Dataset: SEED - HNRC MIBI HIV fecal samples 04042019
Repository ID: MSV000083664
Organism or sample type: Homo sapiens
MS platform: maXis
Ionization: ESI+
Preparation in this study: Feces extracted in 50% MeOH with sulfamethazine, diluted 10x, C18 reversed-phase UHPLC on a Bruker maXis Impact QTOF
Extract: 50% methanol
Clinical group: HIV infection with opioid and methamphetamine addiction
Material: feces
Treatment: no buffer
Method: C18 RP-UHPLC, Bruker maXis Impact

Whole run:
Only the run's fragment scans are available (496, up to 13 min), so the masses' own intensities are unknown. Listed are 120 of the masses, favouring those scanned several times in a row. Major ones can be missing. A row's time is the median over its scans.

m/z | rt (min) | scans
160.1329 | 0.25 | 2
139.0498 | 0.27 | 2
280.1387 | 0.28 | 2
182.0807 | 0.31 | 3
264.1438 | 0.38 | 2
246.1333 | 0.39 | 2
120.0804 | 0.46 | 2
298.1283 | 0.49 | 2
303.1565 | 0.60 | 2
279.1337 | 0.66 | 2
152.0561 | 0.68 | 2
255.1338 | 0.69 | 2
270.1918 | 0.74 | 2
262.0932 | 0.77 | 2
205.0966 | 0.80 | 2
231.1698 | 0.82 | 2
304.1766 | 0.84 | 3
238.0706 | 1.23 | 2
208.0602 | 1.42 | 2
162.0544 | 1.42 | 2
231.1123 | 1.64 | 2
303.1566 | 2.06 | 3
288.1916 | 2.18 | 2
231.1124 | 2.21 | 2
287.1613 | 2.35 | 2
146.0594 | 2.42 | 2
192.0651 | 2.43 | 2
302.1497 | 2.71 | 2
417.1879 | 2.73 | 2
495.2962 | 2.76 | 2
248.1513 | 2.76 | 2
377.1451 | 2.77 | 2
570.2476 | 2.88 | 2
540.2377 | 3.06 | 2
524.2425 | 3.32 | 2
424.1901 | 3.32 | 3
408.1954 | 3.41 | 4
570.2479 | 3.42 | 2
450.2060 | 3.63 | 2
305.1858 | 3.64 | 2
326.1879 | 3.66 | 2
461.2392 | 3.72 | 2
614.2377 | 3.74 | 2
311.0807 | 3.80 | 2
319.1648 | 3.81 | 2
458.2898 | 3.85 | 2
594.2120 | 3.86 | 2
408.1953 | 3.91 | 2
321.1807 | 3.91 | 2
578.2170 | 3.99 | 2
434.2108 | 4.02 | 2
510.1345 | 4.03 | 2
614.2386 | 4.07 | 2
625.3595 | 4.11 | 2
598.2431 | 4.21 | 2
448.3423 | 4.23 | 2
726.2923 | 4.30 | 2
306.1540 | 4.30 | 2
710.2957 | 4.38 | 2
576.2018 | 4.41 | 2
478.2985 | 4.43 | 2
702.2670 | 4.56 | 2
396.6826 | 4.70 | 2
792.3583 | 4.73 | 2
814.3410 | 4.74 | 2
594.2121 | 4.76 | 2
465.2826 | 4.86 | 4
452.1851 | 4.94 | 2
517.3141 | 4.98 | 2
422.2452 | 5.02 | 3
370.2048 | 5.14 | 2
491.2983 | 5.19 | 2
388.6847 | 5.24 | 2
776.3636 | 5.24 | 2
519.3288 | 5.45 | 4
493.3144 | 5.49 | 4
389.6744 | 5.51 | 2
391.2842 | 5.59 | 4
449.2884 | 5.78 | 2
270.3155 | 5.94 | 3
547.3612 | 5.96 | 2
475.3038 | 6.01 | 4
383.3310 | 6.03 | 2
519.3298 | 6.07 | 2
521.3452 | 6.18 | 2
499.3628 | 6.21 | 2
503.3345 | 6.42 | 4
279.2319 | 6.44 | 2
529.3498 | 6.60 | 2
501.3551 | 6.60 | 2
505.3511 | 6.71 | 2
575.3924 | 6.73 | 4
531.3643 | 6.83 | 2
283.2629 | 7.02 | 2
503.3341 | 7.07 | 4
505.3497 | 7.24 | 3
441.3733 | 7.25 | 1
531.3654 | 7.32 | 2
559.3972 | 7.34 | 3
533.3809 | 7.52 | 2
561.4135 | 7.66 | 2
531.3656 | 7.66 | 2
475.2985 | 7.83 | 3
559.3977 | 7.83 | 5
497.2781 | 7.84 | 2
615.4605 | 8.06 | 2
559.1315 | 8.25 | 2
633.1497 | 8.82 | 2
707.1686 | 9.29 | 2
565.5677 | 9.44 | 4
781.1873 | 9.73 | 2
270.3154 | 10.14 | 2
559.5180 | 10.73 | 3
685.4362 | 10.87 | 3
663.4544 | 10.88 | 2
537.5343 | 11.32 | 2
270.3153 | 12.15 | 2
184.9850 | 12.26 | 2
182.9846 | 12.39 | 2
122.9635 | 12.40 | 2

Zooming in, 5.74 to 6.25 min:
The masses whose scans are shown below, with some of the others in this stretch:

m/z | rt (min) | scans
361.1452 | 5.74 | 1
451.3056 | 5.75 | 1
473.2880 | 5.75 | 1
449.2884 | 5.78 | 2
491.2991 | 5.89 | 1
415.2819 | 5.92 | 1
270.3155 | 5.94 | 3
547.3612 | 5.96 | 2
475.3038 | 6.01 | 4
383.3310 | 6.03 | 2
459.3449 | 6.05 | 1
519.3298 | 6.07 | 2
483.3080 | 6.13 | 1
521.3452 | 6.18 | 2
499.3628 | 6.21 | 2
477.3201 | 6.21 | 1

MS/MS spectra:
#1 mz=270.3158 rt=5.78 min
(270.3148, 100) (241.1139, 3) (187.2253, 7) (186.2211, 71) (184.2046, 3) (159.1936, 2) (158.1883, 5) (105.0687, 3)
The ion is C18H40N+. Confidence 1.00. Likely class: Organonitrogen compounds.
Assigned peaks: 270.3148 C18H40N+ precursor | 186.2211 C12H28N+ (loss of C6H12)

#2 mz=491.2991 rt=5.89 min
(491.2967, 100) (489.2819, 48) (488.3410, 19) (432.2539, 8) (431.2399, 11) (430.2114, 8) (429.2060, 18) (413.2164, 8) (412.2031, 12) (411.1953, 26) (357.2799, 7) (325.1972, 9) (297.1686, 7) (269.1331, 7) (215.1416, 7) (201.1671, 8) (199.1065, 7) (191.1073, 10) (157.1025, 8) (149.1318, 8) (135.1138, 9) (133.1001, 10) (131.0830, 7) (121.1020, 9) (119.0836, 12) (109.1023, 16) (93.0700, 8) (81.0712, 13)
Ion formula probably C28H43O7+.

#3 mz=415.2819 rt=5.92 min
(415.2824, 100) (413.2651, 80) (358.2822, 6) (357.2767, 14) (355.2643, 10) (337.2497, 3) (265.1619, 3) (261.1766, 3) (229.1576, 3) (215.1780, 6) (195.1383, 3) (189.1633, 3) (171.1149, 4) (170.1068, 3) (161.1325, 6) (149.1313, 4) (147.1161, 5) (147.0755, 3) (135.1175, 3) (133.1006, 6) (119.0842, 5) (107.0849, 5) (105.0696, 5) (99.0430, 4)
The ion is C24H40NaO4+.

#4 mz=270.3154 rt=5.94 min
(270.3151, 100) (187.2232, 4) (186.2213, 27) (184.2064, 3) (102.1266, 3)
The ion is C18H40N+. Confidence 1.00. Likely class: Organonitrogen compounds.
Assigned peaks: 270.3151 C18H40N+ precursor | 186.2213 C12H28N+ (loss of C6H12) | 102.1266 C6H16N+

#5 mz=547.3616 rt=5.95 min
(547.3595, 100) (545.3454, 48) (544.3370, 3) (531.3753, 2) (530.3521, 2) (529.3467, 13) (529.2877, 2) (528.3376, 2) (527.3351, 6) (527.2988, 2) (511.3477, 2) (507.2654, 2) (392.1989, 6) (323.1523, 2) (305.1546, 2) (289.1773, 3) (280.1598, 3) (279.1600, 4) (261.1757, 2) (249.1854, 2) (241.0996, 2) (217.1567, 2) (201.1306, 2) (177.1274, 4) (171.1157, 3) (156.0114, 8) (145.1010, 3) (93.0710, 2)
Small ions: 171.1157 C13H15+, 145.1010 C11H13+.

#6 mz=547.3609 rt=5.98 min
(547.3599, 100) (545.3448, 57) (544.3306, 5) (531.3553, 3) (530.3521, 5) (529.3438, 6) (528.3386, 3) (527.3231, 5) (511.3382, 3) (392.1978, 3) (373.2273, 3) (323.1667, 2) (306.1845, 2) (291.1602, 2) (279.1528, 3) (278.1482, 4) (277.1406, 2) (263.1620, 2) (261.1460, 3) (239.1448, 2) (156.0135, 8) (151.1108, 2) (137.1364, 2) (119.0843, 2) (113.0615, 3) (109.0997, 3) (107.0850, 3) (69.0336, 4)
Ion formula probably C30H52NaO7+. This scan alone may not settle the call.

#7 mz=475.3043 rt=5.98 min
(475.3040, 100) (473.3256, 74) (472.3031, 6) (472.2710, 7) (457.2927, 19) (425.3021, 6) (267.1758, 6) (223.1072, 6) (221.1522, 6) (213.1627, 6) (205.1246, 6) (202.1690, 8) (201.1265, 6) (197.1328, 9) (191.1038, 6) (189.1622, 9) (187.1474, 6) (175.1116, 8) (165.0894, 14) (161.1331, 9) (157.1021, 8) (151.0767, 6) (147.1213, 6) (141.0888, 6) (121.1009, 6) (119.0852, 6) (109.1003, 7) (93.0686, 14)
Ion formula probably C28H43O6+.

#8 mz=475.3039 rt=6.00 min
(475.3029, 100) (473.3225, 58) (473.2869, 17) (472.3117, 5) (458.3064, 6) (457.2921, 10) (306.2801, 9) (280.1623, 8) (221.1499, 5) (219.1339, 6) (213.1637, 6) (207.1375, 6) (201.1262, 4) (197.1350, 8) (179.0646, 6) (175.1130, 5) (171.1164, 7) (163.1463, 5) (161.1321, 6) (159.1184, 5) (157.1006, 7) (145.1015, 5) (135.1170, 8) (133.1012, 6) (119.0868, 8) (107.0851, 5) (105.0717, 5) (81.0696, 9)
Ion formula probably C28H43O6+.

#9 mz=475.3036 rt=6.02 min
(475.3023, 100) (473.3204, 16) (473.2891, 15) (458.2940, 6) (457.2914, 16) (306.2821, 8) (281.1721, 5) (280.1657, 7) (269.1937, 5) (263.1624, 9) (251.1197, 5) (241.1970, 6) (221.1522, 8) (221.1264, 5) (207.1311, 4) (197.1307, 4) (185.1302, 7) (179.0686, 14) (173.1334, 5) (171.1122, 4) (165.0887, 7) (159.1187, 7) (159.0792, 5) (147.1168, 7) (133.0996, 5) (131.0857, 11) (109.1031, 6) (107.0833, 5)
Ion formula probably C28H43O6+. This scan alone may not settle the call.

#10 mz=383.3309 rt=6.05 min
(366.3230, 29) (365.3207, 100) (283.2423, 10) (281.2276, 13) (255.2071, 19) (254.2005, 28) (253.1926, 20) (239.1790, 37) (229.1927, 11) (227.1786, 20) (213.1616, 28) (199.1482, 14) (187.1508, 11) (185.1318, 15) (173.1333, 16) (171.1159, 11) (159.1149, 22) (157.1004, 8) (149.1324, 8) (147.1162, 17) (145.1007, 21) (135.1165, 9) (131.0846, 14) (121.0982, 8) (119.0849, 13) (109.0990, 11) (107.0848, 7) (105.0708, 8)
The ion is C27H43O+. Confidence 1.00. Likely class: Steroids and steroid derivatives.
Assigned peaks: 365.3207 C27H41+ (loss of H2O) | 283.2423 C21H31+ | 239.1790 C18H23+ | 227.1786 C17H23+ | 199.1482 C15H19+ | 185.1318 C14H17+ | 171.1159 C13H15+ | 157.1004 C12H13+ | 149.1324 C11H17+ | 147.1162 C11H15+ | 145.1007 C11H13+ | 135.1165 C10H15+ | 131.0846 C10H11+ | 119.0849 C9H11+ | 107.0848 C8H11+
Chance of each structure for C27H42O [M+H]+: 7-dehydrodesmosterol, CC(C)=CCCC(C)C1CCC2C3=CC=C4CC(O)CCC4(C)C3CCC21C (0.27) | C=C(C)CCCC(C)C1CCC2C3=CC=C4CC(O)CCC4(C)C3CCC21C (0.09) | 5,7,22-Cholestatrien-3beta-ol, CC(C)CC=CC(C)C1CCC2C3=CC=C4CC(O)CCC4(C)C3CCC21C (0.06) | zymosterone, CC(C)=CCCC(C)C1CCC2C3=C(CCC21C)C1(C)CCC(=O)CC1CC3 (0.04) | not listed (0.54)

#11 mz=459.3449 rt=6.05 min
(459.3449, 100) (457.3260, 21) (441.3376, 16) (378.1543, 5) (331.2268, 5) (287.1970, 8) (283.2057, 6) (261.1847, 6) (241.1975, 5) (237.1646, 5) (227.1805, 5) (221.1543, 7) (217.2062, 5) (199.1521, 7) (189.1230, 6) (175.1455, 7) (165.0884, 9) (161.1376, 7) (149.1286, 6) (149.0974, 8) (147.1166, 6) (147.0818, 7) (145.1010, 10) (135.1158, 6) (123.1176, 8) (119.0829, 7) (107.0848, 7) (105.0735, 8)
Ion formula probably C29H47O4+. This scan alone may not settle the call.

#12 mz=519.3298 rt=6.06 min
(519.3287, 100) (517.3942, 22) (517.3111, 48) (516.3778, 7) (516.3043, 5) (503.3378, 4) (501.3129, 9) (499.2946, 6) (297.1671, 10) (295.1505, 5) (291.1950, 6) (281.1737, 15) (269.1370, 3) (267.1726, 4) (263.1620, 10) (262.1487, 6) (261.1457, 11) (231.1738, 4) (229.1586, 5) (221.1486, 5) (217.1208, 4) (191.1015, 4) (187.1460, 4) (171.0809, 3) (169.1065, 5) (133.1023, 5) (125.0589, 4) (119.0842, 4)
Ion formula probably C28H48NaO7+.

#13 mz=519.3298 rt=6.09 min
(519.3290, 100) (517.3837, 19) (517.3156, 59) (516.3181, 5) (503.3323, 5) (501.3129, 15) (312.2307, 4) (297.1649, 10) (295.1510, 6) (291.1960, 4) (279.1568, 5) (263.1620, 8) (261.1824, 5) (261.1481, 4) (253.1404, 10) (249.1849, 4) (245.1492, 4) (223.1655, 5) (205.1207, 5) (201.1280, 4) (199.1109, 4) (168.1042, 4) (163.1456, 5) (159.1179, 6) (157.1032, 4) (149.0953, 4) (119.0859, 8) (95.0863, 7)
Small ions: 119.0859 C9H11+.

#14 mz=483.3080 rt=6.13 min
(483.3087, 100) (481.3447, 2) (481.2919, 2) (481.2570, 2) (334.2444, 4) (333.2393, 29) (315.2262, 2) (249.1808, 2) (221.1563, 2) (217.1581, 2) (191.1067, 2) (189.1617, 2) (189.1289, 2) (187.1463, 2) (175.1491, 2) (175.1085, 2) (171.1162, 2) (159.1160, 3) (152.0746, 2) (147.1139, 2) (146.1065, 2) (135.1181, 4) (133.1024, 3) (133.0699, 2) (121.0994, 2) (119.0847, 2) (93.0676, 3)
Small ions: 171.1162 C13H15+, 159.1160 C12H15+, 119.0847 C9H11+.

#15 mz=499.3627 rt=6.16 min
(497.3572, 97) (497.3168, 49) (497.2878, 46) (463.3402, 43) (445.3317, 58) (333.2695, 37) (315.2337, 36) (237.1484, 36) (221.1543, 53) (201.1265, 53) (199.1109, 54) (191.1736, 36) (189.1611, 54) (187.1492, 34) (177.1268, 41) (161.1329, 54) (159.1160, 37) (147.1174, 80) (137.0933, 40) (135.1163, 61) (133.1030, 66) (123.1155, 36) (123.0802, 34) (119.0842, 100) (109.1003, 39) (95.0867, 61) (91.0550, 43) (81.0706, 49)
Ion formula probably C28H51O7+.

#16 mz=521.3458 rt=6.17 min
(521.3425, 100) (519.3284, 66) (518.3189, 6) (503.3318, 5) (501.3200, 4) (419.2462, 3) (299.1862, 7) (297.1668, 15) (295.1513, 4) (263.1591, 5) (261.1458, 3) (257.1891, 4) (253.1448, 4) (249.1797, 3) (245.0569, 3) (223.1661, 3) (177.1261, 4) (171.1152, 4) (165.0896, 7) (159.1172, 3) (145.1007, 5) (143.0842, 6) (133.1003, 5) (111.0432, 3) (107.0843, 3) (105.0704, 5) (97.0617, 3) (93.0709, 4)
Ion formula probably C30H49O7+. The call may need more than this one scan.

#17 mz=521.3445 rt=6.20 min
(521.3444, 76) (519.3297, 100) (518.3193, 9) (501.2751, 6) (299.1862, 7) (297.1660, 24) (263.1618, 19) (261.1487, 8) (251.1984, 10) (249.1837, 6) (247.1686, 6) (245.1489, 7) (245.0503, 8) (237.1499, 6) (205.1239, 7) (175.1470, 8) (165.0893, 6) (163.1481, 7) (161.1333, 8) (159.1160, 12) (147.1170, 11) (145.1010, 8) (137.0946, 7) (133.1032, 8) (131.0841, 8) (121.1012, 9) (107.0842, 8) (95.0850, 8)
Small ions: 163.1481 C12H19+, 159.1160 C12H15+, 147.1170 C11H15+, 145.1010 C11H13+, 121.1012 C9H13+, 95.0850 C7H11+.

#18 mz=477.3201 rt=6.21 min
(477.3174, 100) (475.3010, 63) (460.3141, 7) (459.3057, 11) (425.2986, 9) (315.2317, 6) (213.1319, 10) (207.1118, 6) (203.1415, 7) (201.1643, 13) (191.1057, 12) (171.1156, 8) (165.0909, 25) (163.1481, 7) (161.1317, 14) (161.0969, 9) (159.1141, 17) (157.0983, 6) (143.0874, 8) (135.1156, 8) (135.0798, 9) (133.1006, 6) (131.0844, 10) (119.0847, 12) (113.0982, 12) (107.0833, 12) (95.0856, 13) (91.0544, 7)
Ion formula probably C28H45O6+.

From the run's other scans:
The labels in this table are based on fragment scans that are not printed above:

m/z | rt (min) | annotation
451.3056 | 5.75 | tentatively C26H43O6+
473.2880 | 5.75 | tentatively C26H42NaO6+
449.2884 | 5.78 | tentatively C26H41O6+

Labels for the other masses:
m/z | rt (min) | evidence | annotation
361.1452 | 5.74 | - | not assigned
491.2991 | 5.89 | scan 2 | tentatively C28H43O7+
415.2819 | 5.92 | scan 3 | probably C24H40NaO4+
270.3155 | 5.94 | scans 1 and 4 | C18H40N+
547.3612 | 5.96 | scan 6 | tentatively C30H52NaO7+
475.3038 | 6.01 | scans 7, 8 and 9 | tentatively C28H43O6+
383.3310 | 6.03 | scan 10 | C27H43O+
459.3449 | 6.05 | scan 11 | tentatively C29H47O4+
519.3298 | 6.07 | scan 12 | tentatively C28H48NaO7+
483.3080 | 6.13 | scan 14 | not assigned
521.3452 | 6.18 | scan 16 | tentatively C30H49O7+
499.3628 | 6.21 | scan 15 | tentatively C28H51O7+
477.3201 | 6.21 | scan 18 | tentatively C28H45O6+